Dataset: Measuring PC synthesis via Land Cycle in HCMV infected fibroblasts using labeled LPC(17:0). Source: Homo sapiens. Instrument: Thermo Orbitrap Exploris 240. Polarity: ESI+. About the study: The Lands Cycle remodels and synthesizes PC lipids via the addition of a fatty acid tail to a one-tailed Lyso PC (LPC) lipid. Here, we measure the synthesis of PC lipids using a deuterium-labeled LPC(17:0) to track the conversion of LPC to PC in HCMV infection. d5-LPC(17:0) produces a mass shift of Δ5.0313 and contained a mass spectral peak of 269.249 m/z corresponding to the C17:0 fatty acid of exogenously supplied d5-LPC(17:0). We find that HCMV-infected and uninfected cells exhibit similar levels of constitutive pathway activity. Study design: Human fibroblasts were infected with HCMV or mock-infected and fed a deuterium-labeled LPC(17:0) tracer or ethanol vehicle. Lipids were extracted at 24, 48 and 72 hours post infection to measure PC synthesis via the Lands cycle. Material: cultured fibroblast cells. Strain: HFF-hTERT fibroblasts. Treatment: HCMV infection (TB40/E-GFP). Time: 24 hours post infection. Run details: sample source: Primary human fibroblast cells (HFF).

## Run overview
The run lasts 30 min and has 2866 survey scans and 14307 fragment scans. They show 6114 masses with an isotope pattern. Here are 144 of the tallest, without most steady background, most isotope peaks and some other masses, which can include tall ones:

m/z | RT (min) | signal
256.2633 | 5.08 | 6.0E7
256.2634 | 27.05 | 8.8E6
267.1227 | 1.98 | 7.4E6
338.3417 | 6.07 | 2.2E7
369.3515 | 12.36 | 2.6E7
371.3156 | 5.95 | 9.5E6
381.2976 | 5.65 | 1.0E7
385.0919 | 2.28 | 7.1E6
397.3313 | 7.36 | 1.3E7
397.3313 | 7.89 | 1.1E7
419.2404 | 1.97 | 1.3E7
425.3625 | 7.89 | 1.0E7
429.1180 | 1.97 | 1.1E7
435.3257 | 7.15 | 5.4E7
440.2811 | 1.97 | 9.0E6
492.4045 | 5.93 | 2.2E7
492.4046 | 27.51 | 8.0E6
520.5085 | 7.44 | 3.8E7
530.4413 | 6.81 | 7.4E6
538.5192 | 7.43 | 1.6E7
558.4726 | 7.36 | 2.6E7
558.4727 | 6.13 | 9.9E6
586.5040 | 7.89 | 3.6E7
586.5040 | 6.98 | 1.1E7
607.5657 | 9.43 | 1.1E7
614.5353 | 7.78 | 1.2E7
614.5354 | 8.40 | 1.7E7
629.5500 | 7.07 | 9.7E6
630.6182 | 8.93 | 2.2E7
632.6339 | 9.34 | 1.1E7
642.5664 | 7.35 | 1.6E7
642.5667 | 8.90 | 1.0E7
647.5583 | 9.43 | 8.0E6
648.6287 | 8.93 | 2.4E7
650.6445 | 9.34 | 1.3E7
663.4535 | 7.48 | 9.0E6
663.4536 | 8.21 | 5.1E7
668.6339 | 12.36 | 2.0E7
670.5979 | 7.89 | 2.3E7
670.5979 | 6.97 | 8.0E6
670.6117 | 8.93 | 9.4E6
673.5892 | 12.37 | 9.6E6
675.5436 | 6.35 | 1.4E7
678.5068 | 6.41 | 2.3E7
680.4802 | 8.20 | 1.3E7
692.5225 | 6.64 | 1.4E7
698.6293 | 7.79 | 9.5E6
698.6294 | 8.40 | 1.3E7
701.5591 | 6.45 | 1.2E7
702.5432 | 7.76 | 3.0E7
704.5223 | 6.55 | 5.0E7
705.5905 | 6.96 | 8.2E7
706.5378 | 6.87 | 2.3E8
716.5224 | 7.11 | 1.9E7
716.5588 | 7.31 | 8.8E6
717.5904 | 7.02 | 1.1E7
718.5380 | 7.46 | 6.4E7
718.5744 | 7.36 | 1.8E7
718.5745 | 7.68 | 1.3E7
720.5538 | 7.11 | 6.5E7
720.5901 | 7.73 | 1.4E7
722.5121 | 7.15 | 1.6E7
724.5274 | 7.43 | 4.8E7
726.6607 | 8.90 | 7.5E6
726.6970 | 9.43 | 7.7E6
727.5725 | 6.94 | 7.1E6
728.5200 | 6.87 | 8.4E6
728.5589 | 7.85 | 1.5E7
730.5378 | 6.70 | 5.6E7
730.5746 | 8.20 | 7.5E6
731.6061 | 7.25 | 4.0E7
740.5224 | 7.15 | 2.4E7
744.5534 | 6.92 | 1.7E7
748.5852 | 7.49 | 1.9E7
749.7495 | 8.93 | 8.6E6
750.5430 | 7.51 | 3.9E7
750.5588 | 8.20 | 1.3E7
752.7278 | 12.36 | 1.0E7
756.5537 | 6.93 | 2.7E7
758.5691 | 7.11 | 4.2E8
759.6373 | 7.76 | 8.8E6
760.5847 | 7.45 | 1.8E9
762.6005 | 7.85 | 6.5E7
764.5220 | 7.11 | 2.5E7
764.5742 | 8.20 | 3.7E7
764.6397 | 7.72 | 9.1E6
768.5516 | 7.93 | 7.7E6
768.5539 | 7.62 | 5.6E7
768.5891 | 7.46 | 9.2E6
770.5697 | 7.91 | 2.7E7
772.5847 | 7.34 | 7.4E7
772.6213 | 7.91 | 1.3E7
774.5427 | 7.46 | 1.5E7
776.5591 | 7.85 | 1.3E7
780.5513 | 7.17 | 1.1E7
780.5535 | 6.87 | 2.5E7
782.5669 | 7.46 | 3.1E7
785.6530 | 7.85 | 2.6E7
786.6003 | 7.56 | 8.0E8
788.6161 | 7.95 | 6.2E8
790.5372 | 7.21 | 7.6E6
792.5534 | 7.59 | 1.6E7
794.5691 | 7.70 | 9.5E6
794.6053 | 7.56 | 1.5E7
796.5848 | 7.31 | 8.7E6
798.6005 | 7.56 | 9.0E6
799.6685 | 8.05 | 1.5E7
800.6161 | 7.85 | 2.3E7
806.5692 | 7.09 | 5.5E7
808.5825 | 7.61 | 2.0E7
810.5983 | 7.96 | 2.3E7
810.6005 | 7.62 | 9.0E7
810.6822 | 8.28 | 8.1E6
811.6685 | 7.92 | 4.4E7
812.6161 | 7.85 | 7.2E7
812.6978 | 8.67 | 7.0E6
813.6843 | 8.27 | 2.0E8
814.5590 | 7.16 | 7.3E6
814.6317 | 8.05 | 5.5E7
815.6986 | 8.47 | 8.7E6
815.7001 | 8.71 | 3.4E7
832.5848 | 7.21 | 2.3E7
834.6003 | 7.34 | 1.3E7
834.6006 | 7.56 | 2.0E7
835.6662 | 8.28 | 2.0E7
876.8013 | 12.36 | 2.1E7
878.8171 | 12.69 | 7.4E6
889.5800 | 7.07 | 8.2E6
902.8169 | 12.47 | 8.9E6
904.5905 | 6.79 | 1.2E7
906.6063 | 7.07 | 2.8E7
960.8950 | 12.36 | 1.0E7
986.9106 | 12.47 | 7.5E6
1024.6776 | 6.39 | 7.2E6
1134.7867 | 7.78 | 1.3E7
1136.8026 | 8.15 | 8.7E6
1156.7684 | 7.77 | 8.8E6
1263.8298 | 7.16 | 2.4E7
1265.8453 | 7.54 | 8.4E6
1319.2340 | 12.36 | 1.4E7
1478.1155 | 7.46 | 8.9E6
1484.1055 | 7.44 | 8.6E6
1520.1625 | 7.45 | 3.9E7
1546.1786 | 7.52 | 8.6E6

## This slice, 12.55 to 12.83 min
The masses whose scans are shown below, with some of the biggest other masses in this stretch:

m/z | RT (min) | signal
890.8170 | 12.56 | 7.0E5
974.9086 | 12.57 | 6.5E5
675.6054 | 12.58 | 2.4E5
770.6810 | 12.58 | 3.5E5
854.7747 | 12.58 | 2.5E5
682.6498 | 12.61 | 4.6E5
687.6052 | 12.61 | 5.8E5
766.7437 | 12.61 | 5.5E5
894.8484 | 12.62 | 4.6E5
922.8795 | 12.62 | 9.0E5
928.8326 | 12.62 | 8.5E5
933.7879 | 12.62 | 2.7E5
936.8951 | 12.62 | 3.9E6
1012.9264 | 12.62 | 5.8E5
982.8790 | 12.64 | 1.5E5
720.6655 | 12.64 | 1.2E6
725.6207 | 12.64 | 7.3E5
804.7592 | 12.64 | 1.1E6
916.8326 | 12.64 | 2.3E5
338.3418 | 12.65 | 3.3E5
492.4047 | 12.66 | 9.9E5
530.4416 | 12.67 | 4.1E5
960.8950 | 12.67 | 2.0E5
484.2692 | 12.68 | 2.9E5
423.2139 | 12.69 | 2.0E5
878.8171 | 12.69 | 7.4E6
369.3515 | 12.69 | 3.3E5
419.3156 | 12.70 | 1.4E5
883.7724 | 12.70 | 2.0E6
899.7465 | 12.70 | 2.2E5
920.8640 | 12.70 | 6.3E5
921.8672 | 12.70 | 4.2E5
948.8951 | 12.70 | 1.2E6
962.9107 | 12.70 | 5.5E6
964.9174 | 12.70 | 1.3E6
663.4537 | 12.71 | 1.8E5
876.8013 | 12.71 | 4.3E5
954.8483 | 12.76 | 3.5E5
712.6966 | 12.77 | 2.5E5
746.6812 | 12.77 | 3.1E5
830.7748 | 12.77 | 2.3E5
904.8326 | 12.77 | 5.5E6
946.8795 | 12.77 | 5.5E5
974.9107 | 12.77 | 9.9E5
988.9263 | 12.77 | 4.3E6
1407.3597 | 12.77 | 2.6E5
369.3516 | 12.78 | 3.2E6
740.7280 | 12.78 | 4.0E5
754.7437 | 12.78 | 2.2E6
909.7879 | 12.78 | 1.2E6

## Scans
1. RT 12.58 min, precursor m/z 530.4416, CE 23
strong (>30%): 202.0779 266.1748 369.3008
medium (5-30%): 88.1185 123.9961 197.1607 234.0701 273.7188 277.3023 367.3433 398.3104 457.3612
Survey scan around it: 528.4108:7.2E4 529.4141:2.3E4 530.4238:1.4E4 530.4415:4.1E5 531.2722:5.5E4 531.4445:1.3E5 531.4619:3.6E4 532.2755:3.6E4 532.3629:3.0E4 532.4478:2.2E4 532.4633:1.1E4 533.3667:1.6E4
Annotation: Best ion formula, uncertain: C30H60NO6+.

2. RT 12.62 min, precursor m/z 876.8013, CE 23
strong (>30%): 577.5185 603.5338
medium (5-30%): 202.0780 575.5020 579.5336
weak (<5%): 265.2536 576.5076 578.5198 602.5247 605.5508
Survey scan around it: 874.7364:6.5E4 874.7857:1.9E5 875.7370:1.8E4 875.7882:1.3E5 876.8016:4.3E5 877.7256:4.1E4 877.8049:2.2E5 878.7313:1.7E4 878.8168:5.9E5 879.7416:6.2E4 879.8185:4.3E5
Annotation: Level 3: TG 52:2 | C55H102O6 | [M+NH4]+.

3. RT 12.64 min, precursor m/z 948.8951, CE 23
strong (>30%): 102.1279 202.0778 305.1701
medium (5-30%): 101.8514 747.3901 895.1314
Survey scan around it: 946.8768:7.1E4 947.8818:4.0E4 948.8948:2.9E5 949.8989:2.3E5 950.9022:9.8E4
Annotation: Best ion formula, uncertain: C60H118NO6+.

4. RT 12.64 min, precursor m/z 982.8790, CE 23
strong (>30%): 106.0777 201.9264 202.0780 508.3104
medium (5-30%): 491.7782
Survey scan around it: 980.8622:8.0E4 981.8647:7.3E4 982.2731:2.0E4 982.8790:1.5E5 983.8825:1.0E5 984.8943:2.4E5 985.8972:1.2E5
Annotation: Likely formula C63H112O6 ([M+NH4]+, ion C63H116NO6+). Confidence 0.82. Class: Glycerolipids.

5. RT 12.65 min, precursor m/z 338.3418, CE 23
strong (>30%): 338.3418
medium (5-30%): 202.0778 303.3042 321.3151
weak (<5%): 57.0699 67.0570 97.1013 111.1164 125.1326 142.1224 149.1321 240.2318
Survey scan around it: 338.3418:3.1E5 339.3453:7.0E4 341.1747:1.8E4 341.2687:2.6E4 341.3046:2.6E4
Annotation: Mass differences fit NH3 to 321.3151, H2O + NH3 to 303.3042. A weak lead: FA 22:1 amide, C22H43NO, [M+H]+. Confidence 0.53.

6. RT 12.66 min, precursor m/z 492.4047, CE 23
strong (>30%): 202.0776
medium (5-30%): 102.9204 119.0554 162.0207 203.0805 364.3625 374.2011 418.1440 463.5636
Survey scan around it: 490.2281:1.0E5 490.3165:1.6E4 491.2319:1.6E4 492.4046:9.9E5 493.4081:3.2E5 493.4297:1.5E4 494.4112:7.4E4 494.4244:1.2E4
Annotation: Best ion formula, uncertain: C30H54NO4+. A better scan would help confirm this. Some main peaks are unassigned, so the spectrum may be mixed.

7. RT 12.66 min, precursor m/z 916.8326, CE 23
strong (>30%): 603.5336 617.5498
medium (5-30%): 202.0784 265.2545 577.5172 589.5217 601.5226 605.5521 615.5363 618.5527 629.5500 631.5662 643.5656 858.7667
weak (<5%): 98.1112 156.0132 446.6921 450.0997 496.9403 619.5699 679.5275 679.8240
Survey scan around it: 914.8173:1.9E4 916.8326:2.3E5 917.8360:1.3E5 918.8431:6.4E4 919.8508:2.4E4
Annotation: triacylglycerol; TG 55:3; C58H106O6; [M+NH4]+.

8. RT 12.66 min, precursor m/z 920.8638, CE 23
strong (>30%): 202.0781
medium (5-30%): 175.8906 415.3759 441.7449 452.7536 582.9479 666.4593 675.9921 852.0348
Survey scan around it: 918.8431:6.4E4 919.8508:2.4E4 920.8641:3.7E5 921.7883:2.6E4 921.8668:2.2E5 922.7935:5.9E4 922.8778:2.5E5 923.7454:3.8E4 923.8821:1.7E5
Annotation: Best ion formula, uncertain: C58H114NO6+. Some main peaks are unassigned, so the spectrum may be mixed.

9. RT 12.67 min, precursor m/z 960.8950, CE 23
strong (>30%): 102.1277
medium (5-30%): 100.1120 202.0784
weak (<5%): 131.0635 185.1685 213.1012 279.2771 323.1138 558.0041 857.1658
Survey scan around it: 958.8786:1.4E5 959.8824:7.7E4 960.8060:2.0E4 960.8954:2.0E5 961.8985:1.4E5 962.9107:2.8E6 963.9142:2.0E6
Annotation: Best ion formula, uncertain: C61H118NO6+. Confidence 0.83. Class: Glycerolipids.

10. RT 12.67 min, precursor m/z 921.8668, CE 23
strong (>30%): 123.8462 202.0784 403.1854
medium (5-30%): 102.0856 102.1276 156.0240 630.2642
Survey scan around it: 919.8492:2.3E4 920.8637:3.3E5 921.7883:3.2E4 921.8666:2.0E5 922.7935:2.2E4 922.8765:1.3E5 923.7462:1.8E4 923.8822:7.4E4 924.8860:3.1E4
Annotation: Best ion formula, uncertain: C58H114NO6+. What was isolated is the M+1 isotope of that ion.

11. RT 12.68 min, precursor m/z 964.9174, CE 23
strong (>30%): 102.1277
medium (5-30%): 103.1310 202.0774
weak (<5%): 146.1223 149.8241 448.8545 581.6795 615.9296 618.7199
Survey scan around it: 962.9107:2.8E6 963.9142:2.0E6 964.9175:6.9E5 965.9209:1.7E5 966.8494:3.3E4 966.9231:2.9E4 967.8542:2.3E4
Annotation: Best ion formula, uncertain: C61H120NO6+. What was isolated is the M+2 isotope of that ion. Confidence 0.74.

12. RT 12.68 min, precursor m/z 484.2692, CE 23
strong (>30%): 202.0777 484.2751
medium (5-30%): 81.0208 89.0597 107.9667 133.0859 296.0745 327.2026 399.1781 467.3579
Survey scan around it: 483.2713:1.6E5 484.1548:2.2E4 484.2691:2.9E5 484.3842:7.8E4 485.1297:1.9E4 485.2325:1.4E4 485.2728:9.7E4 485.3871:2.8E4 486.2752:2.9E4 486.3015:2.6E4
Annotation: No formula scored well. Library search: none.

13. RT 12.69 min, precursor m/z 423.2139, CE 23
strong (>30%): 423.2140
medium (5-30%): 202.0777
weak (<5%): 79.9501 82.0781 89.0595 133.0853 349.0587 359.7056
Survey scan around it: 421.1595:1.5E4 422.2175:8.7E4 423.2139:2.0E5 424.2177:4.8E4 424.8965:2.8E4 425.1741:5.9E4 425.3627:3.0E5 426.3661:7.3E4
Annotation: Best ion formula, uncertain: C24H32NaO5+. This ion alone may not settle the call. Confidence 0.72.

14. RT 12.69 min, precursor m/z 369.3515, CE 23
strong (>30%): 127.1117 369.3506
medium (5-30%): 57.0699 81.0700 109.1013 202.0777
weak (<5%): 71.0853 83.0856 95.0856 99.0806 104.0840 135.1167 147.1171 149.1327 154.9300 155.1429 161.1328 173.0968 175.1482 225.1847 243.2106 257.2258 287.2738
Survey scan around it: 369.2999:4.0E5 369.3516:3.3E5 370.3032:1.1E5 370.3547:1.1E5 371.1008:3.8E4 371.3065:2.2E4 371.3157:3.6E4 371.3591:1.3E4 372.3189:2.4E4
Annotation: Ion formula C27H45+; adduct and structure open. A better scan would help confirm this. The spectrum may be mixed.

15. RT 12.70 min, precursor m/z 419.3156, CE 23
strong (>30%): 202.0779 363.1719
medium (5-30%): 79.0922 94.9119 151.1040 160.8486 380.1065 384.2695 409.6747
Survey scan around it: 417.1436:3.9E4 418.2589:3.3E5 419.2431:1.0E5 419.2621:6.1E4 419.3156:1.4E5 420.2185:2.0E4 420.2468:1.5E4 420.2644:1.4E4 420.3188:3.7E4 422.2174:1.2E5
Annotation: Best ion formula, uncertain: C26H43O4+. The spectrum may be mixed.

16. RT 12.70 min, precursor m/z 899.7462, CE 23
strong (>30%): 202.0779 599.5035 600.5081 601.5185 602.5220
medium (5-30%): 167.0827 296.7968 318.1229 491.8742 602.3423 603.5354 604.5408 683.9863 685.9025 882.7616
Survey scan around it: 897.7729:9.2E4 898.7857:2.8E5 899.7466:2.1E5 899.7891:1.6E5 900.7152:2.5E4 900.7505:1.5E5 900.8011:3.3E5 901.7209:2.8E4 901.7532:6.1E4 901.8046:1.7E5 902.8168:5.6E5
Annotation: Ion formula C55H104KO6+; adduct and structure open. This ion alone may not settle the call.

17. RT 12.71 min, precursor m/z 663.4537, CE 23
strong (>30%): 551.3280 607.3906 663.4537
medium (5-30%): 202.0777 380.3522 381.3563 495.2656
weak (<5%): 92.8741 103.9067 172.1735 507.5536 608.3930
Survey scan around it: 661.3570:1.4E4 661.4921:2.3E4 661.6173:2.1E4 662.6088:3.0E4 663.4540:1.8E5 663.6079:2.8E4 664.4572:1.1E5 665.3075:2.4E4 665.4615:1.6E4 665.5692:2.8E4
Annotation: Mass differences fit C4H8 to 607.3906. Likely Tris(2,4-di-tert-butylphenyl)phosphate, CC(C)(C)c1ccc(OP(=O)(Oc2ccc(C(C)(C)C)cc2C(C)(C)C)Oc2ccc(C(C)(C)C)cc2C(C)(C)C)c(C(C)(C)C)c1 (C42H63O4P, [M+H]+). Confidence 0.78. Class: Organic phosphoric acids and derivatives.
Ranked candidates for C42H63O4P [M+H]+:
- Tris(2,4-di-tert-butylphenyl)phosphate, CC(C)(C)c1ccc(OP(=O)(Oc2ccc(C(C)(C)C)cc2C(C)(C)C)Oc2ccc(C(C)(C)C)cc2C(C)(C)C)c(C(C)(C)C)c1 (78%)
- something else (22%)

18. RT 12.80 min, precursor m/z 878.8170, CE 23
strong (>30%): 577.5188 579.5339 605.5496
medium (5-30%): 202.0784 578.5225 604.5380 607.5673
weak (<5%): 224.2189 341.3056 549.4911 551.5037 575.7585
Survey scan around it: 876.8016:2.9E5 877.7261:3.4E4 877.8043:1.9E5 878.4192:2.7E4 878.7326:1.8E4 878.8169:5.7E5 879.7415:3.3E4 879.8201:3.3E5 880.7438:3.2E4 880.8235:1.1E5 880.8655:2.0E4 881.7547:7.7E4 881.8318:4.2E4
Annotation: Comes out with scan 16, and together they fit one molecule, C55H104O6, as [M+K]+ there and [M+NH4]+ here. Level 3: TG 52:1 | C55H104O6 | [M+NH4]+.

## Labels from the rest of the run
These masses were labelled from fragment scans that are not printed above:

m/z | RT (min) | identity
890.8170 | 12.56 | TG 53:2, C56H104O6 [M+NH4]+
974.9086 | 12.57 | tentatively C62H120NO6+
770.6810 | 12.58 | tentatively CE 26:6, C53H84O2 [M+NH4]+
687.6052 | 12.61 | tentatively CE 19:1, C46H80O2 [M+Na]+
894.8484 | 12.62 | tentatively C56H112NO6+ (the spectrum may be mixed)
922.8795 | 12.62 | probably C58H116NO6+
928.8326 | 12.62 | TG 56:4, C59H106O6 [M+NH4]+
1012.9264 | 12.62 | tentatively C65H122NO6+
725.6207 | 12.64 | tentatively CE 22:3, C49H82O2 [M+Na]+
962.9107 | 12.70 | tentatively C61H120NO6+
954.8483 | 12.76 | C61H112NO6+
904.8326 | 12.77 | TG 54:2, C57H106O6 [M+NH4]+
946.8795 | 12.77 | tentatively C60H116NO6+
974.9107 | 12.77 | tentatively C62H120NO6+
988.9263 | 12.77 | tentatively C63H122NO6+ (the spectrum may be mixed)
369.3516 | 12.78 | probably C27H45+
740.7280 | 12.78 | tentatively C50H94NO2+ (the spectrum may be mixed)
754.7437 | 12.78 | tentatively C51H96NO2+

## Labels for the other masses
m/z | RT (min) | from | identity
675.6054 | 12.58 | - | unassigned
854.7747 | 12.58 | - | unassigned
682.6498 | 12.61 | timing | probably [M+NH4]+ of the molecule that gives 687.6052 (tentatively CE 19:1)
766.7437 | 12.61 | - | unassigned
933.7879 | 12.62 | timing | probably [M+Na]+ of the molecule that gives 928.8326 (TG 56:4)
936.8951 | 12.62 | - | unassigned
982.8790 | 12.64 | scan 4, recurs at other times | probably C63H112O6 [M+NH4]+ (perhaps background, or a peak's tail)
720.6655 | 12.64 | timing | probably [M+NH4]+ of the molecule that gives 725.6207 (tentatively CE 22:3)
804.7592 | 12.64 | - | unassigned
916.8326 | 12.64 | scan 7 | TG 55:3, C58H106O6 [M+NH4]+
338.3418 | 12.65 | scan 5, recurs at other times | tentatively FA 22:1 amide, C22H43NO [M+H]+, usually a lab contaminant (perhaps background, or a peak's tail)
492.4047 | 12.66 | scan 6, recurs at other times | tentatively C30H54NO4+ (the spectrum may be mixed) (perhaps background, or a peak's tail)
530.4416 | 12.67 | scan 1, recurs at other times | tentatively C30H60NO6+ (perhaps background, or a peak's tail)
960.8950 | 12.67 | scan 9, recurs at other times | tentatively C61H118NO6+ (perhaps background, or a peak's tail)
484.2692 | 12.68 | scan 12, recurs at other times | unassigned (perhaps background, or a peak's tail)
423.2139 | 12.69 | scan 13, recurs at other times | tentatively C24H32NaO5+ (perhaps background, or a peak's tail)
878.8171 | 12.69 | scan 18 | TG 52:1, C55H104O6 [M+NH4]+
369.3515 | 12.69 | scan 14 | probably C27H45+ (the spectrum may be mixed)
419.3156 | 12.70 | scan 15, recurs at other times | tentatively C26H43O4+ (the spectrum may be mixed) (perhaps background, or a peak's tail)
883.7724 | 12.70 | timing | probably [M+Na]+ of the molecule that gives 878.8171 (TG 52:1)
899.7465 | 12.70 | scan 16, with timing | probably [M+K]+ of the molecule that gives 878.8171 (TG 52:1)
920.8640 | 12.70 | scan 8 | tentatively C58H114NO6+ (the spectrum may be mixed)
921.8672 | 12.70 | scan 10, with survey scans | probably an isotope peak of 920.8640
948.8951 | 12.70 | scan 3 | tentatively C60H118NO6+
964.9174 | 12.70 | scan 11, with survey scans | probably an isotope peak of 962.9107
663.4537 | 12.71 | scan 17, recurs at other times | likely Tris(2,4-di-tert-butylphenyl)phosphate, C42H63O4P [M+H]+, usually a lab contaminant (perhaps background, or a peak's tail)
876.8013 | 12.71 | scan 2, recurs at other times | TG 52:2, C55H102O6 [M+NH4]+ (perhaps background, or a peak's tail)
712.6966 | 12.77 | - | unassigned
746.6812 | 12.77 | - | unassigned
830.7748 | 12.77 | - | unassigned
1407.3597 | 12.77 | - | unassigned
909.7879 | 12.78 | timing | probably [M+Na]+ of the molecule that gives 904.8326 (TG 54:2)

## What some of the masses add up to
- At 12.61 min, 2 masses probably come from one molecule, tentatively CE 19:1 (C46H80O2): 687.6052 [M+Na]+ and 682.6498 [M+NH4]+.
- At 12.62 min, 2 masses probably come from one molecule, TG 56:4 (C59H106O6): 928.8326 [M+NH4]+ and 933.7879 [M+Na]+.
- At 12.64 min, 2 masses probably come from one molecule, tentatively CE 22:3 (C49H82O2): 725.6207 [M+Na]+ and 720.6655 [M+NH4]+.
- At 12.69 min, 3 masses probably come from one molecule, TG 52:1 (C55H104O6): 878.8171 [M+NH4]+, 883.7724 [M+Na]+ and 899.7465 [M+K]+.
- At 12.77 min, 2 masses probably come from one molecule, TG 54:2 (C57H106O6): 904.8326 [M+NH4]+ and 909.7879 [M+Na]+.